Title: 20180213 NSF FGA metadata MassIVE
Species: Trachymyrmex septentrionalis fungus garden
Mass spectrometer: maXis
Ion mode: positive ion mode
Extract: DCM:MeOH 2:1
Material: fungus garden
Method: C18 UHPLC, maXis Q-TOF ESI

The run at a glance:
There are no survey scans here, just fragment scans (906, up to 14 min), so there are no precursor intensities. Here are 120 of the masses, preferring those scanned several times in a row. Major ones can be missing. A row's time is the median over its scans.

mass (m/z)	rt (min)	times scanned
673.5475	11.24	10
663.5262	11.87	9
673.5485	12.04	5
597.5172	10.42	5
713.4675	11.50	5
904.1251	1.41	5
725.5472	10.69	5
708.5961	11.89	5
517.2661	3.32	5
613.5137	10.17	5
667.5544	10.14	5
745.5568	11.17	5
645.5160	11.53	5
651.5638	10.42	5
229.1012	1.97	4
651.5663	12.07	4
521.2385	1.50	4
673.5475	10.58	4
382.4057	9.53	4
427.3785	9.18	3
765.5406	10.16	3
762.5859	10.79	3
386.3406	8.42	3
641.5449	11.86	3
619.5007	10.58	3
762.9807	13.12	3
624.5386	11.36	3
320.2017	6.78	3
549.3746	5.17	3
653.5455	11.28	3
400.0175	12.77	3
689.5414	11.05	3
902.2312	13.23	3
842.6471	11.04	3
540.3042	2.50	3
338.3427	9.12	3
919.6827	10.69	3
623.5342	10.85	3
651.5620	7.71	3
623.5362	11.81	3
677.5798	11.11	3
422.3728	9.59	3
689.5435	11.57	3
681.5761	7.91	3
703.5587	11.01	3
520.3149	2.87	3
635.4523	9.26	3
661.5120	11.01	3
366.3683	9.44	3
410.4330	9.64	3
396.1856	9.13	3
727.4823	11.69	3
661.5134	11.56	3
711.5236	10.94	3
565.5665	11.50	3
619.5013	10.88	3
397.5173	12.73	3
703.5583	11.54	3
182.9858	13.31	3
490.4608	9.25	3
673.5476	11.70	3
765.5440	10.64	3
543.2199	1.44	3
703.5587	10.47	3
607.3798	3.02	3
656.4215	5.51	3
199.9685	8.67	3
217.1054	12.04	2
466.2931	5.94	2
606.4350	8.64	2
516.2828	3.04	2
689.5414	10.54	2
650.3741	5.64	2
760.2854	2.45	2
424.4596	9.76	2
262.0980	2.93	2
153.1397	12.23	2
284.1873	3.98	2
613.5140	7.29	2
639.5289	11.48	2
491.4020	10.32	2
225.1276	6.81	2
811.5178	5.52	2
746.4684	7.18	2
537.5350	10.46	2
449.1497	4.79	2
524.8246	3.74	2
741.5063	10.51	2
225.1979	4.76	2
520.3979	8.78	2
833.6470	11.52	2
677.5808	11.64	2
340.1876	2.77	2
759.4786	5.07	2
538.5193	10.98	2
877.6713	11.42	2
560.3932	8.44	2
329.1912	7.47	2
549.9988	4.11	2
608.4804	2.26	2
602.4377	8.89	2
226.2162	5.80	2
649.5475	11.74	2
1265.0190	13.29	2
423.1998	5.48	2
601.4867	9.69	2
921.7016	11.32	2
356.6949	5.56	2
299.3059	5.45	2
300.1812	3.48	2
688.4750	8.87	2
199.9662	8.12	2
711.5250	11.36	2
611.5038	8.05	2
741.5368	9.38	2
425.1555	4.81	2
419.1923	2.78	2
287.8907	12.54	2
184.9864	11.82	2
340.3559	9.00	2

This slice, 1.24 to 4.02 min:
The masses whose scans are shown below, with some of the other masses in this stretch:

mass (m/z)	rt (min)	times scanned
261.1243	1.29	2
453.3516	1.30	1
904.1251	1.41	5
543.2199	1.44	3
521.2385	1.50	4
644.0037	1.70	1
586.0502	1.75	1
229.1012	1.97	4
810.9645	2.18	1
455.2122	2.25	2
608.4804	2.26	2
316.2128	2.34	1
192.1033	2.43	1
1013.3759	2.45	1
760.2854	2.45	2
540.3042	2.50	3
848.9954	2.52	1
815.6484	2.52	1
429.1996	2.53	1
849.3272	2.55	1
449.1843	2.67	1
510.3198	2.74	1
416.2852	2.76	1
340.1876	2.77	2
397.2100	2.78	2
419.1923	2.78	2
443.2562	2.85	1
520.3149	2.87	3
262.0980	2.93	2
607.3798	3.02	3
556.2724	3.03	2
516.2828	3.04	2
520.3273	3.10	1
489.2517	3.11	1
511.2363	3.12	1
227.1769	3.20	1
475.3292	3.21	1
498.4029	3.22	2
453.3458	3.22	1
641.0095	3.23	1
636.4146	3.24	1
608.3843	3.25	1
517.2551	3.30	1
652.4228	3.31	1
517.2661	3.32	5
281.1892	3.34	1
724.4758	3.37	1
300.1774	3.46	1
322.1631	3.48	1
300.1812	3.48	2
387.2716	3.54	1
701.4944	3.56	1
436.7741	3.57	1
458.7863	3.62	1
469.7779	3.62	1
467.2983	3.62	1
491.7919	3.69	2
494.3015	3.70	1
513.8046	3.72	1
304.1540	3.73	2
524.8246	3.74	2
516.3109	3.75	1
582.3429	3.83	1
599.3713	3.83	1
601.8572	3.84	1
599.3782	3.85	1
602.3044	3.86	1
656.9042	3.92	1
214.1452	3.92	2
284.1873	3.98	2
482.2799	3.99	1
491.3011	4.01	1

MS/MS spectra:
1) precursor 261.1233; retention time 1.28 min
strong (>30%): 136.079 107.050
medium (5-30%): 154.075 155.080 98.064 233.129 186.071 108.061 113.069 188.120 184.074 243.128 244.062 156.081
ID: Composition C14H17N2O3+; not identified further. This scan alone may not settle the call. Much of the strong signal is not assigned to this ion.

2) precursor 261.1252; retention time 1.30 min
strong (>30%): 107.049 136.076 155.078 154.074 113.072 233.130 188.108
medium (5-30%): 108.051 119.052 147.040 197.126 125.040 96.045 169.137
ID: Likely cyclo(tyrosyl-prolyl), O=C1NC(Cc2ccc(O)cc2)C(=O)N2CCCC12 or a close isomer (C14H16N2O3, [M+H]+).
Peak formulas, by exact mass:
- 96.045: C5H6NO+ (loss of C9H11NO2)
- 107.049: C7H7O+ (loss of C7H10N2O2)
- 136.076: C8H10NO+ (loss of C6H7NO2)
- 188.108: C12H14NO+ (loss of C2H3NO2)
- 233.130: C13H17N2O2+ (loss of CO)

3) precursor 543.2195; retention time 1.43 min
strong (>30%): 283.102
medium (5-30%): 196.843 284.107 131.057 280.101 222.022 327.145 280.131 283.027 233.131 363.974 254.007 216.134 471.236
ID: Composition C28H32N4NaO6+; not identified further. Another ion of the same compound would help confirm this.

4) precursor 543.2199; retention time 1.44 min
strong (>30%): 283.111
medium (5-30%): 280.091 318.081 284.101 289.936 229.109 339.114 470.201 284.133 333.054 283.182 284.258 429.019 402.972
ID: Composition C28H32N4NaO6+; not identified further. Another ion of the same compound would help confirm this.
Peak formulas, by exact mass:
- 229.109: C12H13N4O+
- 470.201: C26H29N3NaO4+ (loss of C2H3NO2)

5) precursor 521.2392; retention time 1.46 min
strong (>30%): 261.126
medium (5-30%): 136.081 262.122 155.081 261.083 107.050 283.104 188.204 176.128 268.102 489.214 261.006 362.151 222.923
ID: Composition C28H33N4O6+; not identified further. This scan alone may not settle the call.
Peak formulas, by exact mass:
- 155.081: C7H11N2O2+
- 176.128: C8H18NO3+
- 261.083: C8H13N4O6+
- 261.126: C19H17O+
- 262.122: C18H16NO+
- 489.214: C27H29N4O5+ (loss of CH4O)

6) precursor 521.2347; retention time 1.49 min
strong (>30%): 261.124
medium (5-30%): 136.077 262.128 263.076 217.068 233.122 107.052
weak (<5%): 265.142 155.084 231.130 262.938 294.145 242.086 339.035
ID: Composition C28H33N4O6+; not identified further. Class: Carboxylic acids and derivatives.
Peak formulas, by exact mass:
- 155.084: C12H11+
- 233.122: C8H17N4O4+
- 261.124: C14H17N2O3+
- 263.076: C11H11N4O4+
- 265.142: C15H21O4+
- 294.145: C14H20N3O4+

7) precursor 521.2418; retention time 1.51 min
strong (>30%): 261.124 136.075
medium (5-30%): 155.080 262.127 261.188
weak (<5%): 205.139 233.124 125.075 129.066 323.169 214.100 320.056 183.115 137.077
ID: Composition C28H33N4O6+; not identified further. Class: Carboxylic acids and derivatives.
Peak formulas, by exact mass:
- 129.066: C5H9N2O2+
- 136.075: C8H10NO+
- 155.080: C7H11N2O2+
- 233.124: C8H17N4O4+
- 261.124: C14H17N2O3+
- 323.169: C15H23N4O4+ (loss of C13H10O2)

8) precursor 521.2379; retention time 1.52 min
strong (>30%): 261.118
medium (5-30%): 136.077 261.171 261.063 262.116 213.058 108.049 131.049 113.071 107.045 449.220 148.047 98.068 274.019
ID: Composition C28H33N4O6+; not identified further. This scan alone may not settle the call.
Peak formulas, by exact mass:
- 107.045: C2H7N2O3+
- 113.071: C5H9N2O+
- 131.049: C9H7O+
- 261.118: C9H17N4O5+
- 261.171: C14H21N4O+
- 262.116: C13H16N3O3+
- 449.220: C25H29N4O4+ (loss of C3H4O2)

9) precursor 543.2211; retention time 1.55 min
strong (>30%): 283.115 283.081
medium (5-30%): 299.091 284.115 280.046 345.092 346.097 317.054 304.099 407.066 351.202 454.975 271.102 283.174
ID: Composition C28H32N4NaO6+; not identified further. Another ion of the same compound would help confirm this.

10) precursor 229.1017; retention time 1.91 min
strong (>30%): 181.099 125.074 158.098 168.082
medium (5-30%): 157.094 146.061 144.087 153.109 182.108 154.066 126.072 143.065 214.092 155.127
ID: Composition C10H17N2O2S+; not identified further. This scan alone may not settle the call.

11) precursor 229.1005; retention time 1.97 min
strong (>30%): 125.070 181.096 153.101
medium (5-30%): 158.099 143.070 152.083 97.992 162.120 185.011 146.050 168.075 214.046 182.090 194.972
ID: C10H17N2O2S+; most likely C10H16N2O2S as [M+H]+. No structure assigned.
Chance of each structure for C10H16N2O2S [M+H]+:
- cyclo(methionylpropyl), CSCCC1NC(=O)C2CCCN2C1=O, p=41%
- not listed, p=59%
Peak formulas, by exact mass:
- 125.070: C6H9N2O+ (loss of C4H8OS)
- 153.101: C8H13N2O+ (loss of C2H4OS)
- 158.099: C8H16NS+ (loss of C2HNO2)
- 181.096: C9H13N2O2+ (loss of CH4S)

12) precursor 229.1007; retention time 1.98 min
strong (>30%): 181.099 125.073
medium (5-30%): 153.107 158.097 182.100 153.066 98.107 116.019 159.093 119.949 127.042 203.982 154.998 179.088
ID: Composition C10H17N2O2S+; not identified further. This scan alone may not settle the call.

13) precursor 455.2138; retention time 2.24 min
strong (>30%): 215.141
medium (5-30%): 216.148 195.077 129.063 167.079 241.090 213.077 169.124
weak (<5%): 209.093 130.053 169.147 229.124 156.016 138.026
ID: C20H31N4O8+; most likely C20H30N4O8 as [M+H]+. No structure assigned. This scan alone may not settle the call.
Chance of each structure for C20H30N4O8 [M+H]+:
- CC(C)C(NC(=O)C1CCCN1C(=O)C(CCC(=O)O)NC(=O)C1CCC(=O)N1)C(=O)O (in silico), p=20%
- not listed, p=80%
Peak formulas, by exact mass:
- 195.077: C9H11N2O3+
- 209.093: C10H13N2O3+
- 213.077: C11H9N4O+
- 216.148: C13H18N3+
- 241.090: C8H17O8+

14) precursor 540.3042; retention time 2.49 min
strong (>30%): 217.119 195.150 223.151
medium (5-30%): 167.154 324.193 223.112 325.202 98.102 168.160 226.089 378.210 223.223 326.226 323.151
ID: By mass alone: 167.154 C10H19N2+.

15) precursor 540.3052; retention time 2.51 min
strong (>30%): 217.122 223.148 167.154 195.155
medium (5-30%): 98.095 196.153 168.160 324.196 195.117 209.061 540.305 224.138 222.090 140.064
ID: By mass alone: 167.154 C10H19N2+, 98.095 C6H12N+.

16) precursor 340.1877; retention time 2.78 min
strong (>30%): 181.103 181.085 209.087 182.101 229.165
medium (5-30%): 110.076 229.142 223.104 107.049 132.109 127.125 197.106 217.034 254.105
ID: Composition C16H26N3O5+; not identified further. This scan alone may not settle the call. Much of the strong signal is not assigned to this ion.

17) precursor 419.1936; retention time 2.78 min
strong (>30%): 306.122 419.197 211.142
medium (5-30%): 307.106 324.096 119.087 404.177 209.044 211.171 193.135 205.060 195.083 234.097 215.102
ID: Unknown.

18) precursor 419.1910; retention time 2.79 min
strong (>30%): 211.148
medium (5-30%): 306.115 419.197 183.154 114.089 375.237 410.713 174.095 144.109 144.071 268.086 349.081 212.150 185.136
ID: Formula candidates: C21H28FN4O2S+ 0.73. Top candidate: [M+H]+ of C21H27FN4O2S. Under C21H28FN4O2S+: assigned ions: 268.086 C15H11FN3O+, 185.136 C11H21S+, 183.154 C12H20F+, 174.095 C8H16NOS+.

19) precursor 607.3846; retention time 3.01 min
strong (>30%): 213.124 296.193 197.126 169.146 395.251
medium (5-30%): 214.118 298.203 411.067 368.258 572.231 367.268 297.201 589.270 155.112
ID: C30H51N6O7+; most likely C30H50N6O7 as [M+H]+. No structure assigned. This scan alone may not settle the call.
Chance of each structure for C30H50N6O7 [M+H]+:
- CC(C)C(NC(=O)C1CCCN1)C(=O)NC(C(=O)NC(C(=O)N1CCCC1C(=O)N1CCCC1C(=O)O)C(C)C)C(C)C, p=27%
- not listed, p=73%
Peak formulas, by exact mass:
- 213.124: C10H17N2O3+
- 214.118: C9H16N3O3+
- 296.193: C10H26N5O5+
- 368.258: C24H34NO2+

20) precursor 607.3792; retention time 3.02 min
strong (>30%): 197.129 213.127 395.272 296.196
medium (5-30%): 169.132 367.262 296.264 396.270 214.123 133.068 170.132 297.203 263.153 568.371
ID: C30H51N6O7+; most likely C30H50N6O7 as [M+H]+. No structure assigned.
Chance of each structure for C30H50N6O7 [M+H]+:
- CC(C)C(NC(=O)C1CCCN1)C(=O)NC(C(=O)NC(C(=O)N1CCCC1C(=O)N1CCCC1C(=O)O)C(C)C)C(C)C, p=38%
- not listed, p=62%
Peak formulas, by exact mass:
- 197.129: C10H17N2O2+
- 213.127: C15H17O+
- 214.123: C14H16NO+
- 263.153: C18H19N2+
- 296.196: C15H26N3O3+
- 395.272: C18H39N2O7+
- 568.371: C28H50N5O7+ (loss of C2HN)

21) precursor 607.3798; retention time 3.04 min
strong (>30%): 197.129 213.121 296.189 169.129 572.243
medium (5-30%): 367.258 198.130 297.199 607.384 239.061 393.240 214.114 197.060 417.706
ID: Tentative composition C30H51N6O7+.
Chance of each structure for C30H50N6O7 [M+H]+:
- CC(C)C(NC(=O)C1CCCN1)C(=O)NC(C(=O)NC(C(=O)N1CCCC1C(=O)N1CCCC1C(=O)O)C(C)C)C(C)C, p=29%
- not listed, p=71%
Peak formulas, by exact mass:
- 197.060: C13H9O2+
- 197.129: C10H17N2O2+
- 213.121: C5H17N4O5+
- 393.240: C21H33N2O5+
- 607.384: precursor

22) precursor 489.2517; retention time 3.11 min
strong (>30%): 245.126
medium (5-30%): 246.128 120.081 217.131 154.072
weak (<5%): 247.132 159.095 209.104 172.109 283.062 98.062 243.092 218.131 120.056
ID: Composition C28H33N4O4+; not identified further. Class: Carboxylic acids and derivatives.
Peak formulas, by exact mass:
- 120.081: C8H10N+
- 245.126: C9H17N4O4+

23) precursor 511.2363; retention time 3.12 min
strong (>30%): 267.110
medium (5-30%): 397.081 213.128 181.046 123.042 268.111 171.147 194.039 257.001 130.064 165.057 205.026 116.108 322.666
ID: By mass alone: 116.108 C6H14NO+.

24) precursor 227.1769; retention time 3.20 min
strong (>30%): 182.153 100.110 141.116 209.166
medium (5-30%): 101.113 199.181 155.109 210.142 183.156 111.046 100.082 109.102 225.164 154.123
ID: Neutral losses: H2O to 209.166, CO to 199.181. By mass alone: 109.102 C8H13+.

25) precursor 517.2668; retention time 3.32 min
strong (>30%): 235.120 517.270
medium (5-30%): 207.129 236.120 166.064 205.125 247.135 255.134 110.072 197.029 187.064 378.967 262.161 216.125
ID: Not annotated.

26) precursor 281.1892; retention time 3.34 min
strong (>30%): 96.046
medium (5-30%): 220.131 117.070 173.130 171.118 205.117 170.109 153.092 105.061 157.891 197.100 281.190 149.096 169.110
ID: By mass alone: 117.070 C9H9+.

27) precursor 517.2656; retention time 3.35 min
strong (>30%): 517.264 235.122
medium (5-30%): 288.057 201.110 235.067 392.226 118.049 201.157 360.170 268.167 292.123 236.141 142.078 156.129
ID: By mass alone: 118.049 C4H8NO3+.

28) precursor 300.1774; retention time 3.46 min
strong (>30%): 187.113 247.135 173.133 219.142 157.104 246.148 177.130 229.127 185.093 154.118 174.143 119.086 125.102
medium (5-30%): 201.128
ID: Tentative composition C15H26NO5+. This scan alone may not settle the call. Much of the strong signal is not assigned to this ion.

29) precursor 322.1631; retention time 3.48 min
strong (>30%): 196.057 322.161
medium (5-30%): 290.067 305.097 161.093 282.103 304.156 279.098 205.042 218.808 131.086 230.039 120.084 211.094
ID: Tentative composition C15H25NNaO5+. Another ion of the same compound would help confirm this.
Peak formulas, by exact mass:
- 131.086: C10H11+
- 161.093: C9H14NaO+ (loss of C6H11NO4)
- 196.057: C7H11NNaO4+ (loss of C8H14O)
- 211.094: C9H16NaO4+ (loss of C6H9NO)
- 322.161: precursor

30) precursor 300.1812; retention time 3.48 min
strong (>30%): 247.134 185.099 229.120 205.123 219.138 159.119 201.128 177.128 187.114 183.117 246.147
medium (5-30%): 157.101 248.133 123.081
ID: Tentative composition C15H26NO5+.
Peak formulas, by exact mass:
- 123.081: C8H11O+ (loss of C7H15NO4)
- 157.101: C12H13+
- 177.128: C12H17O+ (loss of C3H9NO4)
- 183.117: C14H15+
- 201.128: C14H17O+
- 205.123: C13H17O2+
- 219.138: C14H19O2+
- 229.120: C15H17O2+
- 246.147: C15H20NO2+ (loss of 3 H2O)
- 247.134: C15H19O3+ (loss of 2 H2O + NH3)

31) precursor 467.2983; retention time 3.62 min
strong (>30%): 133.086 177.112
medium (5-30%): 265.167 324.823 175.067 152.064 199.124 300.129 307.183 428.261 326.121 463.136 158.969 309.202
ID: Tentative composition C26H43O7+. Much of the strong signal is not assigned to this ion.

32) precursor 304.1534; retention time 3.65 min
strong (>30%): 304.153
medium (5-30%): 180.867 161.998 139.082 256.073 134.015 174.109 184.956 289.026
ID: Tentative composition C15H23NNaO4+. Another ion of the same compound would help confirm this.

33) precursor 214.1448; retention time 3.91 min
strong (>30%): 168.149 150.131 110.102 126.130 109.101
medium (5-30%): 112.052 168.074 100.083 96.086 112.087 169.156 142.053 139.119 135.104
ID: Composition C11H20NO3+; not identified further. This scan alone may not settle the call. Much of the strong signal is not assigned to this ion.

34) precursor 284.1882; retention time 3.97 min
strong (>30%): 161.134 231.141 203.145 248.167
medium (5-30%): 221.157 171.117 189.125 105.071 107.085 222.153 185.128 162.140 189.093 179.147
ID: Neutral losses: 2 H2O to 248.167. By mass alone: 105.071 C8H9+.

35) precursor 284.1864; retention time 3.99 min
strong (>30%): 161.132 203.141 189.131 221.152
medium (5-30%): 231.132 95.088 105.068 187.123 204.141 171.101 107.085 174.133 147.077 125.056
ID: Tentative composition C15H26NO4+. Much of the strong signal is not assigned to this ion.

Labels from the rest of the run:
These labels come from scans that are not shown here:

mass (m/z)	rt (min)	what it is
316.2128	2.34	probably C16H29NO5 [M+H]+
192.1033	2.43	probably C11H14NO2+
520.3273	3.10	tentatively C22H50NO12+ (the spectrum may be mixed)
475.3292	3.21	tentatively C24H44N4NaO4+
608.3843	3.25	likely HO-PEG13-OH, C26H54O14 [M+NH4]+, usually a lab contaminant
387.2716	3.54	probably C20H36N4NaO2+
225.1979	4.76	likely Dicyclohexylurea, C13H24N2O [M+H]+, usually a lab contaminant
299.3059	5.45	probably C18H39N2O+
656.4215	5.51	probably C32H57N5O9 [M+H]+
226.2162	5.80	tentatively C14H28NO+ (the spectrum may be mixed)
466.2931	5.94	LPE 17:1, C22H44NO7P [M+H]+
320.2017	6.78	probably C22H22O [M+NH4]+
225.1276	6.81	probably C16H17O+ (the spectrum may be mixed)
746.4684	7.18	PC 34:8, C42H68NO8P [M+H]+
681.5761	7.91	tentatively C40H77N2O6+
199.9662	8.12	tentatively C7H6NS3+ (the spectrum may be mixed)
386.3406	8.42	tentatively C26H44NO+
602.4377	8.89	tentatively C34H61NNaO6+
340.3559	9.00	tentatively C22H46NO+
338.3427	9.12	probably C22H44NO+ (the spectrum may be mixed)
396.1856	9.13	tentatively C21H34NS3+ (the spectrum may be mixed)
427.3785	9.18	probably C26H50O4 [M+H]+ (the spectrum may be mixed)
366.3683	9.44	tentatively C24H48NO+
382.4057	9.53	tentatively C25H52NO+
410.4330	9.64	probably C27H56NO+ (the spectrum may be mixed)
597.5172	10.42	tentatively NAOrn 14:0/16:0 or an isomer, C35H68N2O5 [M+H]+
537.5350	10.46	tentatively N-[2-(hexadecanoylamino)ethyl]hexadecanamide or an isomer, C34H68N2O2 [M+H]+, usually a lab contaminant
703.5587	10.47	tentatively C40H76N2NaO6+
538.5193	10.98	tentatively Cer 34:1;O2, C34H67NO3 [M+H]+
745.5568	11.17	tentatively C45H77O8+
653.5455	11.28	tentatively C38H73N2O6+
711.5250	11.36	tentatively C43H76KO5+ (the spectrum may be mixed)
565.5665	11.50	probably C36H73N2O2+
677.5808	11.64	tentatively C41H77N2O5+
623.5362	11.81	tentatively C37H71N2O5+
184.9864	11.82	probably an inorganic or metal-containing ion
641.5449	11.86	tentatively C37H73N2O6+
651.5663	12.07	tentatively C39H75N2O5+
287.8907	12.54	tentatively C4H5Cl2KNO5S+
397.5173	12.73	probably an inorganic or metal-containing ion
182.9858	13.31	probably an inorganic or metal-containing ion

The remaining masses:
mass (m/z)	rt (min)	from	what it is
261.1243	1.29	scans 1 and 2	likely cyclo(tyrosyl-prolyl) or an isomer, C14H16N2O3 [M+H]+
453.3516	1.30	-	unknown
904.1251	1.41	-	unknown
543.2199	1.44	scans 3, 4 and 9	probably C28H32N4NaO6+
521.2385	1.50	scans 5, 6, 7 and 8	probably C28H33N4O6+
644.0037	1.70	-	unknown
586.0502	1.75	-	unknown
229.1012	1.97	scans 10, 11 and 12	probably C10H16N2O2S [M+H]+
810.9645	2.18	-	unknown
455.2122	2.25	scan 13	probably C20H30N4O8 [M+H]+
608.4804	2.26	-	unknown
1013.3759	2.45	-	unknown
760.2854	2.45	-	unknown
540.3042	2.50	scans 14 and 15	unknown
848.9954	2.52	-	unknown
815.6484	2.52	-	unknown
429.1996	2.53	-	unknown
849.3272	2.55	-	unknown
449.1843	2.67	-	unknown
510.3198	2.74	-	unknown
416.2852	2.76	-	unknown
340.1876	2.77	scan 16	probably C16H26N3O5+ (the spectrum may be mixed)
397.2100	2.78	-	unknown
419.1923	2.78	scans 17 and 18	unknown
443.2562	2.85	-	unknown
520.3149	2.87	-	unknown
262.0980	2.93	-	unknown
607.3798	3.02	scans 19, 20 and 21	probably C30H50N6O7 [M+H]+
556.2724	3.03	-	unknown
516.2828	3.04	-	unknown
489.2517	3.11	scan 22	C28H33N4O4+
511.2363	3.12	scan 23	unknown
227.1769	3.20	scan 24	unknown
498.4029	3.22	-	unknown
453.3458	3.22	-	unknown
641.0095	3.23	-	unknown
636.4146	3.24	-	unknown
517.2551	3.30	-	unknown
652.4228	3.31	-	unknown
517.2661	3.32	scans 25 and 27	unknown
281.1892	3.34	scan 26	unknown
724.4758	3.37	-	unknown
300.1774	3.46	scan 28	tentatively C15H26NO5+ (the spectrum may be mixed)
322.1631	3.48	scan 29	tentatively C15H25NNaO5+
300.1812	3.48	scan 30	tentatively C15H26NO5+
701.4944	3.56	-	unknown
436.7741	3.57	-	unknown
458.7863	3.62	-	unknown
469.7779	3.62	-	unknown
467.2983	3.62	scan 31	tentatively C26H43O7+ (the spectrum may be mixed)
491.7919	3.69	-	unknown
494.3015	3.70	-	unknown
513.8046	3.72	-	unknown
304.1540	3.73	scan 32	tentatively C15H23NNaO4+
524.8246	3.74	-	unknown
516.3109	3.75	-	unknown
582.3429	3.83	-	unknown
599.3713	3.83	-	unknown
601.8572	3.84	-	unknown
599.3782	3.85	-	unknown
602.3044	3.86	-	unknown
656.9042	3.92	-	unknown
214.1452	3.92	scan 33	probably C11H20NO3+ (the spectrum may be mixed)
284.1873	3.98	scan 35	tentatively C15H26NO4+ (the spectrum may be mixed)
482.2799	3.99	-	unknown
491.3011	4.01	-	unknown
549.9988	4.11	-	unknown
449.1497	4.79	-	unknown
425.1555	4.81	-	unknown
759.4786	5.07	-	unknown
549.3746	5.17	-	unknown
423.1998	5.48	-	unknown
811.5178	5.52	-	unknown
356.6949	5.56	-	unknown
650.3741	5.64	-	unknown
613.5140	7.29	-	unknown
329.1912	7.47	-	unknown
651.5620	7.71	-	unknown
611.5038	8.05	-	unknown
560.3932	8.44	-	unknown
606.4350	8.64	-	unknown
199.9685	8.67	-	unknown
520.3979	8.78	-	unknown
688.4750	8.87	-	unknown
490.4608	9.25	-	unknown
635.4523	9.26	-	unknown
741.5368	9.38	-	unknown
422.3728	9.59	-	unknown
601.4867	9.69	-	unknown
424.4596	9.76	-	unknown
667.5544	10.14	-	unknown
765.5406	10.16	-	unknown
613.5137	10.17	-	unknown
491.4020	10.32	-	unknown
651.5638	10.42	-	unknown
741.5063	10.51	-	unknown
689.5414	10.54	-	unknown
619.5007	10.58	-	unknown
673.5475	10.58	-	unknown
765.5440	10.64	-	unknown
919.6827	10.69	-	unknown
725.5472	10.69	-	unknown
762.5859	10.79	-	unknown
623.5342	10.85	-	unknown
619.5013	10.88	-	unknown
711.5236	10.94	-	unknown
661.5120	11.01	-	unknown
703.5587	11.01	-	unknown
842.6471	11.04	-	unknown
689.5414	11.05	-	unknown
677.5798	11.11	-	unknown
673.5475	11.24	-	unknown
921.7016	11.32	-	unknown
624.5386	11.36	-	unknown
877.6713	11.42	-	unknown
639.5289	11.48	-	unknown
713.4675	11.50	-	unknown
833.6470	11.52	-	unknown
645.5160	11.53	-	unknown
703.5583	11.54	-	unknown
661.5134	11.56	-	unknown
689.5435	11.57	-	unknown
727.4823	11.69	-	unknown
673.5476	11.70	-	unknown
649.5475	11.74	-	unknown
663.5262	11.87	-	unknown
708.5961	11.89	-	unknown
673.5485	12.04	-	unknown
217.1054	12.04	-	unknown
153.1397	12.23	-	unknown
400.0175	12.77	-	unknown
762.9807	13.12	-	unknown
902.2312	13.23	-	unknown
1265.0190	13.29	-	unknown